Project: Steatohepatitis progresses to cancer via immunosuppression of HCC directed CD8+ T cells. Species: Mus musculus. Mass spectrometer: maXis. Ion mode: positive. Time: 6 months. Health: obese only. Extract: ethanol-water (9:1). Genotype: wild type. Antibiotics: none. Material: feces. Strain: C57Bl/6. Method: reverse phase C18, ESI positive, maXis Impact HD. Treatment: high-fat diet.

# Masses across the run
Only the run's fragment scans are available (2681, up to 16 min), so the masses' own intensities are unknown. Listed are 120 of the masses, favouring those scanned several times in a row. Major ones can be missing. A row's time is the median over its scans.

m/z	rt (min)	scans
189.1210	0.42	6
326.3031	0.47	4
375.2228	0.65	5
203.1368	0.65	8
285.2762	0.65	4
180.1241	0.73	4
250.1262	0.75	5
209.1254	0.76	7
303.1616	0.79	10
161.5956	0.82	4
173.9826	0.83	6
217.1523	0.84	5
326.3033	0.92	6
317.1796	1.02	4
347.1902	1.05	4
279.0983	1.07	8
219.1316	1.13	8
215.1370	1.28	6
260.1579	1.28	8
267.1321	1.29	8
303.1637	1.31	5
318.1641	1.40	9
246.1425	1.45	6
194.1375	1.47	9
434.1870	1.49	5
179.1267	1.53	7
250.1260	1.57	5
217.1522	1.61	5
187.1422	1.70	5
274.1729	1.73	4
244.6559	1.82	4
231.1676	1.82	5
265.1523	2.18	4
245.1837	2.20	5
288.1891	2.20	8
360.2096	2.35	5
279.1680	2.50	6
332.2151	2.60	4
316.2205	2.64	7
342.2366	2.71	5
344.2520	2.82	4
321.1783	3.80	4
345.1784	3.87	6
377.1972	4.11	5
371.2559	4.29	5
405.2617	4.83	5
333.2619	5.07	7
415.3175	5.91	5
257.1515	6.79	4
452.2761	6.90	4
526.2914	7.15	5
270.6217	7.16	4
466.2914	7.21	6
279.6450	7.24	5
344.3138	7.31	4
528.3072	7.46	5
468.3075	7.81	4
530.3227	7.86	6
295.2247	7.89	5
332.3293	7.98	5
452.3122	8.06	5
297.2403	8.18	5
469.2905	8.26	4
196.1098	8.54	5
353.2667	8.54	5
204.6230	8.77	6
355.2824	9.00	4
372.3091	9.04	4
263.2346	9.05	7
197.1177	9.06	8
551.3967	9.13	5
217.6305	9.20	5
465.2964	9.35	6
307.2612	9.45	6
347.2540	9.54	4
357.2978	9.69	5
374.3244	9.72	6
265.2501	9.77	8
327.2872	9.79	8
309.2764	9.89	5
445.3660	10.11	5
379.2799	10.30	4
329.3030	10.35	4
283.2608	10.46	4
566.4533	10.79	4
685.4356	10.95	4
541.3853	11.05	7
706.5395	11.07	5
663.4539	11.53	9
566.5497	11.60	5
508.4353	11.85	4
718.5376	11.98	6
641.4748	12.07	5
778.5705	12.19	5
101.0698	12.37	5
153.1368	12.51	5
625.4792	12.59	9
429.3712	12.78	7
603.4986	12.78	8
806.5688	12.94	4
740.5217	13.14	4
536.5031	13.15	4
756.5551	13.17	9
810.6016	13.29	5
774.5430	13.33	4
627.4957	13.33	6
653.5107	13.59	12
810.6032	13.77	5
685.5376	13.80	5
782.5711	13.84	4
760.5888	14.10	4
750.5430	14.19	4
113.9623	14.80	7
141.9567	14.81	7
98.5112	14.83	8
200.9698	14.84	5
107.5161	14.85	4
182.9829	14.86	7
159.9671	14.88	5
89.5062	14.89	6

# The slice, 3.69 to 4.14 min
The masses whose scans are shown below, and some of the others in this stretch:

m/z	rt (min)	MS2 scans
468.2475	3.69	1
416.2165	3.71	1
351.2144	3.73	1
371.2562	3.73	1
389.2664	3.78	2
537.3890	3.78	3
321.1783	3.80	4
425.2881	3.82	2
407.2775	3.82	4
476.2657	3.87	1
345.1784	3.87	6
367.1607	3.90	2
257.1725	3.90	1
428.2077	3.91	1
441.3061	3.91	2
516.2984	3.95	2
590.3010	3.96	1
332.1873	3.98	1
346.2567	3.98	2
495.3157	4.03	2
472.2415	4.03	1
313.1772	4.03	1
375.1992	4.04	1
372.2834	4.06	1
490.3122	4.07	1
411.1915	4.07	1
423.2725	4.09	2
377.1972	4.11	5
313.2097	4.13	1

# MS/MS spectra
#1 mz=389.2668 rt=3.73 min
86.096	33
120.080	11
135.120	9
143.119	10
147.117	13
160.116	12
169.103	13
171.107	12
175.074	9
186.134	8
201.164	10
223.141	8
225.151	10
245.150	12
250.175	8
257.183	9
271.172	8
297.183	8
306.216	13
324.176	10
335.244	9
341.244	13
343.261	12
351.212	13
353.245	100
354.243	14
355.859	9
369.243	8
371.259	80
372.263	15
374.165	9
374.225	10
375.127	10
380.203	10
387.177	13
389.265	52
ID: Mass differences fit 2 H2O to 353.245, CH2O2 to 343.261. By mass alone: 120.080 C8H10N+, 86.096 C5H12N+. Possible markers: 86.096 (leucine or isoleucine immonium). Formula: undetermined. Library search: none.

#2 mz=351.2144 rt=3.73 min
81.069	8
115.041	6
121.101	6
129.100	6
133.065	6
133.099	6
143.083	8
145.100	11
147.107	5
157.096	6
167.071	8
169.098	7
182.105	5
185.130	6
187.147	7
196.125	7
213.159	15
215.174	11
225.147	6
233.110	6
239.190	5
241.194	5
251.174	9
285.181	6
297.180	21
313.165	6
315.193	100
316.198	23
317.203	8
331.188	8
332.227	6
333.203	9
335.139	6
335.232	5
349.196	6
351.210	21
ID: Likely formula C20H30O5 ([M+H]+, ion C20H31O5+).
Peak assignments:
- 351.210 C20H31O5+ (precursor)
- 333.203 C20H29O4+
- 315.193 C20H27O3+
- 297.180 C20H25O2+
- 285.181 C19H25O2+
- 241.194 C18H25+
- 225.147 C13H21O3+
- 187.147 C14H19+
- 185.130 C14H17+
- 145.100 C11H13+
- 143.083 C11H11+
- 133.099 C10H13+
- 133.065 C9H9O+
- 121.101 C9H13+
- 81.069 C6H9+
Possible structures for C20H30O5 [M+H]+ (probability):
- 0.48 Andrographolide, C=C1CCC2C(C)(CO)C(O)CCC2(C)C1CC=C1C(=O)OCC1O
- 0.25 CC1C2=CC(=O)OC2(O)CC2C1C(O)CC1C(C)(CO)CCCC21C
- 0.04 CC1(C)CCCC2(C)C1CCC1(CO)OC(C3=CC(=O)OC3O)CC12
- 0.04 CC1CC(O)C2(C)C(CO)=CCCC2C1(C)CCC1=CC(=O)OC1O
- 0.03 kamebakaurin, C=C1C(=O)C23C(O)CC4C(C)(C)CCC(O)C4(CO)C2CCC1C3O
- 0.16 something else

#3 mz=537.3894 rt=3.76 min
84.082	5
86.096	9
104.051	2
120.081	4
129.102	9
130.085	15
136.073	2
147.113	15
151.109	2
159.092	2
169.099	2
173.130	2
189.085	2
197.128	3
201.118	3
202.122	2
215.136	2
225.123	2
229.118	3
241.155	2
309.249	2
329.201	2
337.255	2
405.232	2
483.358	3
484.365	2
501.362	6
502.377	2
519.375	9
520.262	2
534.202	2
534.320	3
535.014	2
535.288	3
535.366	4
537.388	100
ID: Likely formula C30H52N2O6 ([M+H]+, ion C30H53N2O6+). Likely class: Steroids and steroid derivatives.
Peak assignments:
- 537.388 C30H53N2O6+ (precursor)
- 519.375 C30H51N2O5+
- 501.362 C30H49N2O4+
- 483.358 C30H47N2O3+
- 337.255 C17H37O6+
- 309.249 C18H33N2O2+
- 241.155 C17H21O+
- 225.123 C11H17N2O3+
- 215.136 C10H19N2O3+
- 202.122 C13H16NO+
- 197.128 C10H17N2O2+
- 189.085 C7H13N2O4+
- 173.130 C13H17+
- 169.099 C13H13+
- 147.113 C6H15N2O2+
- 130.085 C6H12NO2+
- 129.102 C6H13N2O+
- 120.081 C8H10N+
- 86.096 C5H12N+
Possible structures for C30H52N2O6 [M+H]+ (probability):
- 0.08 Lys-bMCA, CC(CCC(=O)NC(CCCCN)C(=O)O)C1CCC2C3C(O)C(O)C4CC(O)CCC4(C)C3CCC12C (in silico)
- 0.05 CC(CC(O)C(=O)NC(CCCCN)C(=O)O)C1CCC2C3C(O)CC4CC(O)CCC4(C)C3CCC12C (in silico)
- 0.05 Lys-CA, CC(CCC(=O)NC(CCCCN)C(=O)O)C1CCC2C3C(O)CC4CC(O)CCC4(C)C3CC(O)C12C
- 0.82 something else

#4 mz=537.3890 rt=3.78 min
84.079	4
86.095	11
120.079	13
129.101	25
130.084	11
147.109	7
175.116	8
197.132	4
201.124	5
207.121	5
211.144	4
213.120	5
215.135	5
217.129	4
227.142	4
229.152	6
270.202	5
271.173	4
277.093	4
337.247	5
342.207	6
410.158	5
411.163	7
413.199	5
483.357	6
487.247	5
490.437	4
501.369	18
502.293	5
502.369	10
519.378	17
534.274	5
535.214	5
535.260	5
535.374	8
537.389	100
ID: Ion formula probably C30H53N2O6+. Likely class: Steroids and steroid derivatives.
Peak assignments:
- 537.389 C30H53N2O6+ (precursor)
- 519.378 C30H51N2O5+
- 501.369 C30H49N2O4+
- 483.357 C30H47N2O3+
- 337.247 C19H33N2O3+
- 270.202 C15H28NO3+
- 229.152 C11H21N2O3+
- 227.142 C16H19O+
- 215.135 C10H19N2O3+
- 213.120 C10H17N2O3+
- 211.144 C11H19N2O2+
- 207.121 C9H19O5+
- 201.124 C14H17O+
- 197.132 C15H17+
- 130.084 C6H12NO2+
- 129.101 C6H13N2O+
- 120.079 C8H10N+
- 86.095 C5H12N+
- 84.079 C5H10N+

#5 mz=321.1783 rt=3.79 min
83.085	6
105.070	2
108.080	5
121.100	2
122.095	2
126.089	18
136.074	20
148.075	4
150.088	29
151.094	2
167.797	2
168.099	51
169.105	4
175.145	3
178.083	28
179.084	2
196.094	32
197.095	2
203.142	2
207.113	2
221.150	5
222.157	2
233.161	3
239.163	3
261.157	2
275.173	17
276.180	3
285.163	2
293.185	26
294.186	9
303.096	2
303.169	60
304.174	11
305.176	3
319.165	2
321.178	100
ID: Likely formula C17H24N2O4 ([M+H]+, ion C17H25N2O4+).
Peak assignments:
- 321.178 C17H25N2O4+ (precursor)
- 303.169 C17H23N2O3+
- 293.185 C16H25N2O3+
- 275.173 C16H23N2O2+
- 239.163 C14H23O3+
- 233.161 C14H21N2O+
- 221.150 C14H21O2+
- 196.094 C10H14NO3+
- 178.083 C10H12NO2+
- 175.145 C13H19+
- 168.099 C9H14NO2+
- 148.075 C9H10NO+
- 136.074 C8H10NO+
- 126.089 C7H12NO+
- 108.080 C7H10N+
- 83.085 C6H11+

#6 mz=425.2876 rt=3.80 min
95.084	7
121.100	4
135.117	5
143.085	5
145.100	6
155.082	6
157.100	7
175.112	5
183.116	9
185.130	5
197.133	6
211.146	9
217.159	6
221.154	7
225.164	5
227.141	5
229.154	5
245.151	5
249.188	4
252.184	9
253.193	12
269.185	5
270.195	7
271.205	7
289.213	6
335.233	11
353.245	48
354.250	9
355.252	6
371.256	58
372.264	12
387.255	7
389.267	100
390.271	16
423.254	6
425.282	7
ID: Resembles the [M+H]+ spectrum of a known compound (CC(CCCC(C)C1CCC2C3C(O)CC4CC(O)C(O)CC4(C)C3CC(O)C12C)C(=O)O, m/z 467.3367); the precursor differs by -C3H6. So [M+H]+ of C24H40O6. The formula is firmer than the structure.
Peak assignments:
- 425.282 C24H41O6+ (precursor)
- 389.267 C24H37O4+
- 371.256 C24H35O3+
- 353.245 C24H33O2+
- 335.233 C24H31O+
- 289.213 C19H29O2+
- 229.154 C16H21O+
- 227.141 C16H19O+
- 211.146 C16H19+
- 185.130 C14H17+
- 183.116 C14H15+
- 175.112 C12H15O+
- 157.100 C12H13+
- 145.100 C11H13+
- 143.085 C11H11+

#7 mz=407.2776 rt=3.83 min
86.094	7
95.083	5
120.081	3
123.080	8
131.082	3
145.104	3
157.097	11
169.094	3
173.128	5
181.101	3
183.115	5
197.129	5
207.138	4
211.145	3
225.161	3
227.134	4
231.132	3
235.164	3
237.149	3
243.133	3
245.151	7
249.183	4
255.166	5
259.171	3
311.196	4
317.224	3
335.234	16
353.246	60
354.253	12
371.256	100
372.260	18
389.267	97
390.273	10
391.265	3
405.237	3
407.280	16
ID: Tentatively 3-Dehydrocholic acid, CC(CCC(=O)O)C1CCC2C3C(O)CC4CC(=O)CCC4(C)C3CC(O)C12C or a related isomer (C24H38O5, [M+H]+). Likely class: Steroids and steroid derivatives.
Peak assignments:
- 407.280 C24H39O5+ (precursor)
- 389.267 C24H37O4+
- 371.256 C24H35O3+
- 353.246 C24H33O2+
- 335.234 C24H31O+
- 249.183 C16H25O2+
- 245.151 C16H21O2+
- 197.129 C15H17+
- 183.115 C14H15+
- 123.080 C8H11O+
Possible structures for C24H38O5 [M+H]+ (probability):
- 0.24 3-Dehydrocholic acid, CC(CCC(=O)O)C1CCC2C3C(O)CC4CC(=O)CCC4(C)C3CC(O)C12C
- 0.76 something else

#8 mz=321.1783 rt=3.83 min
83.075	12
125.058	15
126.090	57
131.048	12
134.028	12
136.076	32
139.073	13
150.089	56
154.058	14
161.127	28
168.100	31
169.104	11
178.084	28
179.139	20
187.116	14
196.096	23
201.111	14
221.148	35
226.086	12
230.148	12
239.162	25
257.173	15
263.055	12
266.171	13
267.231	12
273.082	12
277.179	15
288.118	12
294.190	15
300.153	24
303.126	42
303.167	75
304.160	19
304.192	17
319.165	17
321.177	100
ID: Likely formula C17H24N2O4 ([M+H]+, ion C17H25N2O4+). A better scan would help confirm this.
Peak assignments:
- 321.177 C17H25N2O4+ (precursor)
- 303.167 C17H23N2O3+
- 266.171 C15H24NO3+
- 239.162 C14H23O3+
- 226.086 C14H12NO2+
- 221.148 C9H21N2O4+
- 201.111 C10H17O4+
- 196.096 C10H14NO3+
- 179.139 C7H19N2O3+
- 178.084 C10H12NO2+
- 168.100 C9H14NO2+
- 161.127 C7H17N2O2+
- 150.089 C9H12NO+
- 139.073 C8H11O2+
- 136.076 C8H10NO+
- 131.048 C9H7O+
- 126.090 C7H12NO+
- 125.058 C7H9O2+

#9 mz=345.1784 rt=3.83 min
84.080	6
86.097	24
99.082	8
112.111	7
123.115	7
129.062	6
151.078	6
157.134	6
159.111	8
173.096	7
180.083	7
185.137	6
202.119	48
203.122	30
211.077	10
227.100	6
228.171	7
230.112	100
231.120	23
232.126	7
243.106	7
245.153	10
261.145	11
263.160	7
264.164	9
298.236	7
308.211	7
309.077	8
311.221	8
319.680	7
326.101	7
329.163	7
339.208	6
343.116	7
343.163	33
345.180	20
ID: Ion formula probably C19H25N2O4+. A better scan would help confirm this.

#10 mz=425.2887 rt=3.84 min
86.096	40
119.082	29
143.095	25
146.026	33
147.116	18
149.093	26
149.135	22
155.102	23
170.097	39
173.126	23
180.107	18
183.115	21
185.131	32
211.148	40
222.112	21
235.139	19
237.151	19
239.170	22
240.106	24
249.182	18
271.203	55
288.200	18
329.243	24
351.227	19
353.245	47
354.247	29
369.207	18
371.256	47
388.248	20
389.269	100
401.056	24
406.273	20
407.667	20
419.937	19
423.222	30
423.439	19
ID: Mass differences fit 3 H2O to 371.256. By mass alone: 147.116 C11H15+, 86.096 C5H12N+. Possible markers: 86.096 (leucine or isoleucine immonium). Formula: undetermined. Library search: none.

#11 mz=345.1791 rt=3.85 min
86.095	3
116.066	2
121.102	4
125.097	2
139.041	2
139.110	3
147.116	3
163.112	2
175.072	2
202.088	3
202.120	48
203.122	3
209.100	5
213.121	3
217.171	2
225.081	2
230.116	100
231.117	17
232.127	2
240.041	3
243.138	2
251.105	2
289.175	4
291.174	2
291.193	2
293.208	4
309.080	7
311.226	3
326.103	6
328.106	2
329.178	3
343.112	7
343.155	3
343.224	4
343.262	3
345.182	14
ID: Likely formula C19H24N2O4 ([M+H]+, ion C19H25N2O4+). A better scan would help confirm this.
Peak assignments:
- 289.175 C18H25O3+
- 230.116 C14H16NO2+
- 202.120 C13H16NO+

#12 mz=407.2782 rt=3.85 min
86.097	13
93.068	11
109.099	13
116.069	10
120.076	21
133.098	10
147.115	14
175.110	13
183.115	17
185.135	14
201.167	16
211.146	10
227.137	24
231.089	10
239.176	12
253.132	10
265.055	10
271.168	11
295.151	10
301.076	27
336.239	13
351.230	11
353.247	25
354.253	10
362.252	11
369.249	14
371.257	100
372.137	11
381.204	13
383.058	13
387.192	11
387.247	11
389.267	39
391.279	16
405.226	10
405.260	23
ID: Mass differences fit H2O to 389.267, 2 H2O to 371.257, CH3NO to 362.252, 3 H2O to 353.247. By mass alone: 116.069 C5H10NO2+. Formula: undetermined. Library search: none.

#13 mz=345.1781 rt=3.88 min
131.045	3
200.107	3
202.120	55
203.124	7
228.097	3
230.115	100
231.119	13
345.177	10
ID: Likely formula C19H24N2O4 ([M+H]+, ion C19H25N2O4+).
Peak assignments:
- 345.177 C19H25N2O4+ (precursor)
- 230.115 C14H16NO2+
- 202.120 C13H16NO+
Possible structures for C19H24N2O4 [M+H]+ (probability):
- 0.16 CC(C)C(NC(=O)C=Cc1ccccc1)C(=O)N1CCCC1C(=O)O
- 0.07 O=C(O)C1CCCN1C(=O)C1CCCN1C(=O)CCc1ccccc1 (in silico)
- 0.77 something else

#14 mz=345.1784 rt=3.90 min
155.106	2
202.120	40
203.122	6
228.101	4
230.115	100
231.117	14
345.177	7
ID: Likely formula C19H24N2O4 ([M+H]+, ion C19H25N2O4+).
Peak assignments:
- 345.177 C19H25N2O4+ (precursor)
- 230.115 C14H16NO2+
- 228.101 C14H14NO2+
- 202.120 C13H16NO+
Possible structures for C19H24N2O4 [M+H]+ (probability):
- 0.16 CC(C)C(NC(=O)C=Cc1ccccc1)C(=O)N1CCCC1C(=O)O
- 0.07 O=C(O)C1CCCN1C(=O)C1CCCN1C(=O)CCc1ccccc1 (in silico)
- 0.77 something else

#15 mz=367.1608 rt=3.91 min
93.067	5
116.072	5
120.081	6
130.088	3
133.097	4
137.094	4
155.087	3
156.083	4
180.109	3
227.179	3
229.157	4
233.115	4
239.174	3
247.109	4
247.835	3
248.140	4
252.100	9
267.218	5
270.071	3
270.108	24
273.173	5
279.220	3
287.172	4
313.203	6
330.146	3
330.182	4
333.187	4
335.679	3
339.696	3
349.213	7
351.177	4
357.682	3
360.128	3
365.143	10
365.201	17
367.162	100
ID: Comes out with scan 11, and the two masses fit one molecule, C19H24N2O4, as [M+H]+ there and [M+Na]+ here. That would make the ion C19H24N2NaO4+.

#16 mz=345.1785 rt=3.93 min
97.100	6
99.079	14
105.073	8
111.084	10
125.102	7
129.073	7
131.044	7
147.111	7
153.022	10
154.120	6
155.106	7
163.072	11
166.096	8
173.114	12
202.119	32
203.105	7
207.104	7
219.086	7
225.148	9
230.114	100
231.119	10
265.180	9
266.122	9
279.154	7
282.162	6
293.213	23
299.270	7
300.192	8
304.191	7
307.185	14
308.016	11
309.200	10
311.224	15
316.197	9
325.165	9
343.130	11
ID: Ion formula probably C19H25N2O4+.
Peak assignments:
- 279.154 C16H23O4+
- 230.114 C14H16NO2+
- 225.148 C13H21O3+
- 203.105 C13H15O2+
- 202.119 C13H16NO+
- 173.114 C9H17O3+
- 163.072 C10H11O2+
- 155.106 C9H15O2+
- 154.120 C9H16NO+
- 147.111 C6H15N2O2+
- 131.044 C4H7N2O3+
- 99.079 C6H11O+
- 97.100 C7H13+

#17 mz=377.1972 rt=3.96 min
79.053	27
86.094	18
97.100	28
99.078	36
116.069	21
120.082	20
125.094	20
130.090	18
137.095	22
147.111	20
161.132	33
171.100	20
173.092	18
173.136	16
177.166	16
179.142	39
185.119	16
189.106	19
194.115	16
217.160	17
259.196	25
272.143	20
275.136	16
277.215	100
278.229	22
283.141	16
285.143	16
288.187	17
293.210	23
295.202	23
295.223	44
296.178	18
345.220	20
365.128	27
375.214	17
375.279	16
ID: By mass alone: 116.069 C5H10NO2+, 97.100 C7H13+, 86.094 C5H12N+. Possible markers: 86.094 (leucine or isoleucine immonium). Formula: undetermined. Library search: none.

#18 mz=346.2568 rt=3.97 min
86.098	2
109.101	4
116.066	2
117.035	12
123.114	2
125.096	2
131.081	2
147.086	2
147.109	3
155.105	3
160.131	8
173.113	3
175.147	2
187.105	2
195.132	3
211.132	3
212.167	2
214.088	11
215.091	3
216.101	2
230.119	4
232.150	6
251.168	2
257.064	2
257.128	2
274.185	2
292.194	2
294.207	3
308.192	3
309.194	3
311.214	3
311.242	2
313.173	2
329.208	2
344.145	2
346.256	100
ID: Ion formula probably C18H36NO5+. A better scan would help confirm this.

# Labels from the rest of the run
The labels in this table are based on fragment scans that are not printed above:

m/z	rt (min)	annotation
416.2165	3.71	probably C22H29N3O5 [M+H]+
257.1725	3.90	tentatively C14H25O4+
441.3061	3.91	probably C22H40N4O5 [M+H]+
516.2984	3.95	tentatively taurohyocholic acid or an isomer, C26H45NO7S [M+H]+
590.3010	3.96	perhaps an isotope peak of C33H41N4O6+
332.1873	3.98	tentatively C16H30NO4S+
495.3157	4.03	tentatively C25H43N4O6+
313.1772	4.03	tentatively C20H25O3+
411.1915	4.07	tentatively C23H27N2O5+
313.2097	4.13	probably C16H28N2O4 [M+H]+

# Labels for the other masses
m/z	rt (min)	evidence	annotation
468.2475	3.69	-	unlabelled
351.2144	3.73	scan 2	probably C20H30O5 [M+H]+
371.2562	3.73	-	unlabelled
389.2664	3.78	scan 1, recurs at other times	unlabelled (perhaps background, or a peak's tail)
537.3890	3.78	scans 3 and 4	probably C30H52N2O6 [M+H]+
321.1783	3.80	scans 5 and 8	probably C17H24N2O4 [M+H]+
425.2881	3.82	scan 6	probably C24H40O6 [M+H]+
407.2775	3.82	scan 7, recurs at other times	tentatively 3-Dehydrocholic acid or an isomer, C24H38O5 [M+H]+ (perhaps background, or a peak's tail)
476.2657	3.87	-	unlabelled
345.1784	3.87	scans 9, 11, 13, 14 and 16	probably C19H24N2O4 [M+H]+
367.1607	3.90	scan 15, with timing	probably [M+Na]+ of the molecule that gives 345.1784 (C19H24N2O4)
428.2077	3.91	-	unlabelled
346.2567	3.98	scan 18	tentatively C18H36NO5+
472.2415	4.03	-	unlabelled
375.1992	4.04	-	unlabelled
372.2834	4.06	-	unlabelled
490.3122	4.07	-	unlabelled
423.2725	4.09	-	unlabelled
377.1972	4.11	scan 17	unlabelled

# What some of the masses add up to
- At 3.87 min, 2 masses probably come from one molecule, C19H24N2O4: 345.1784 [M+H]+ and 367.1607 [M+Na]+.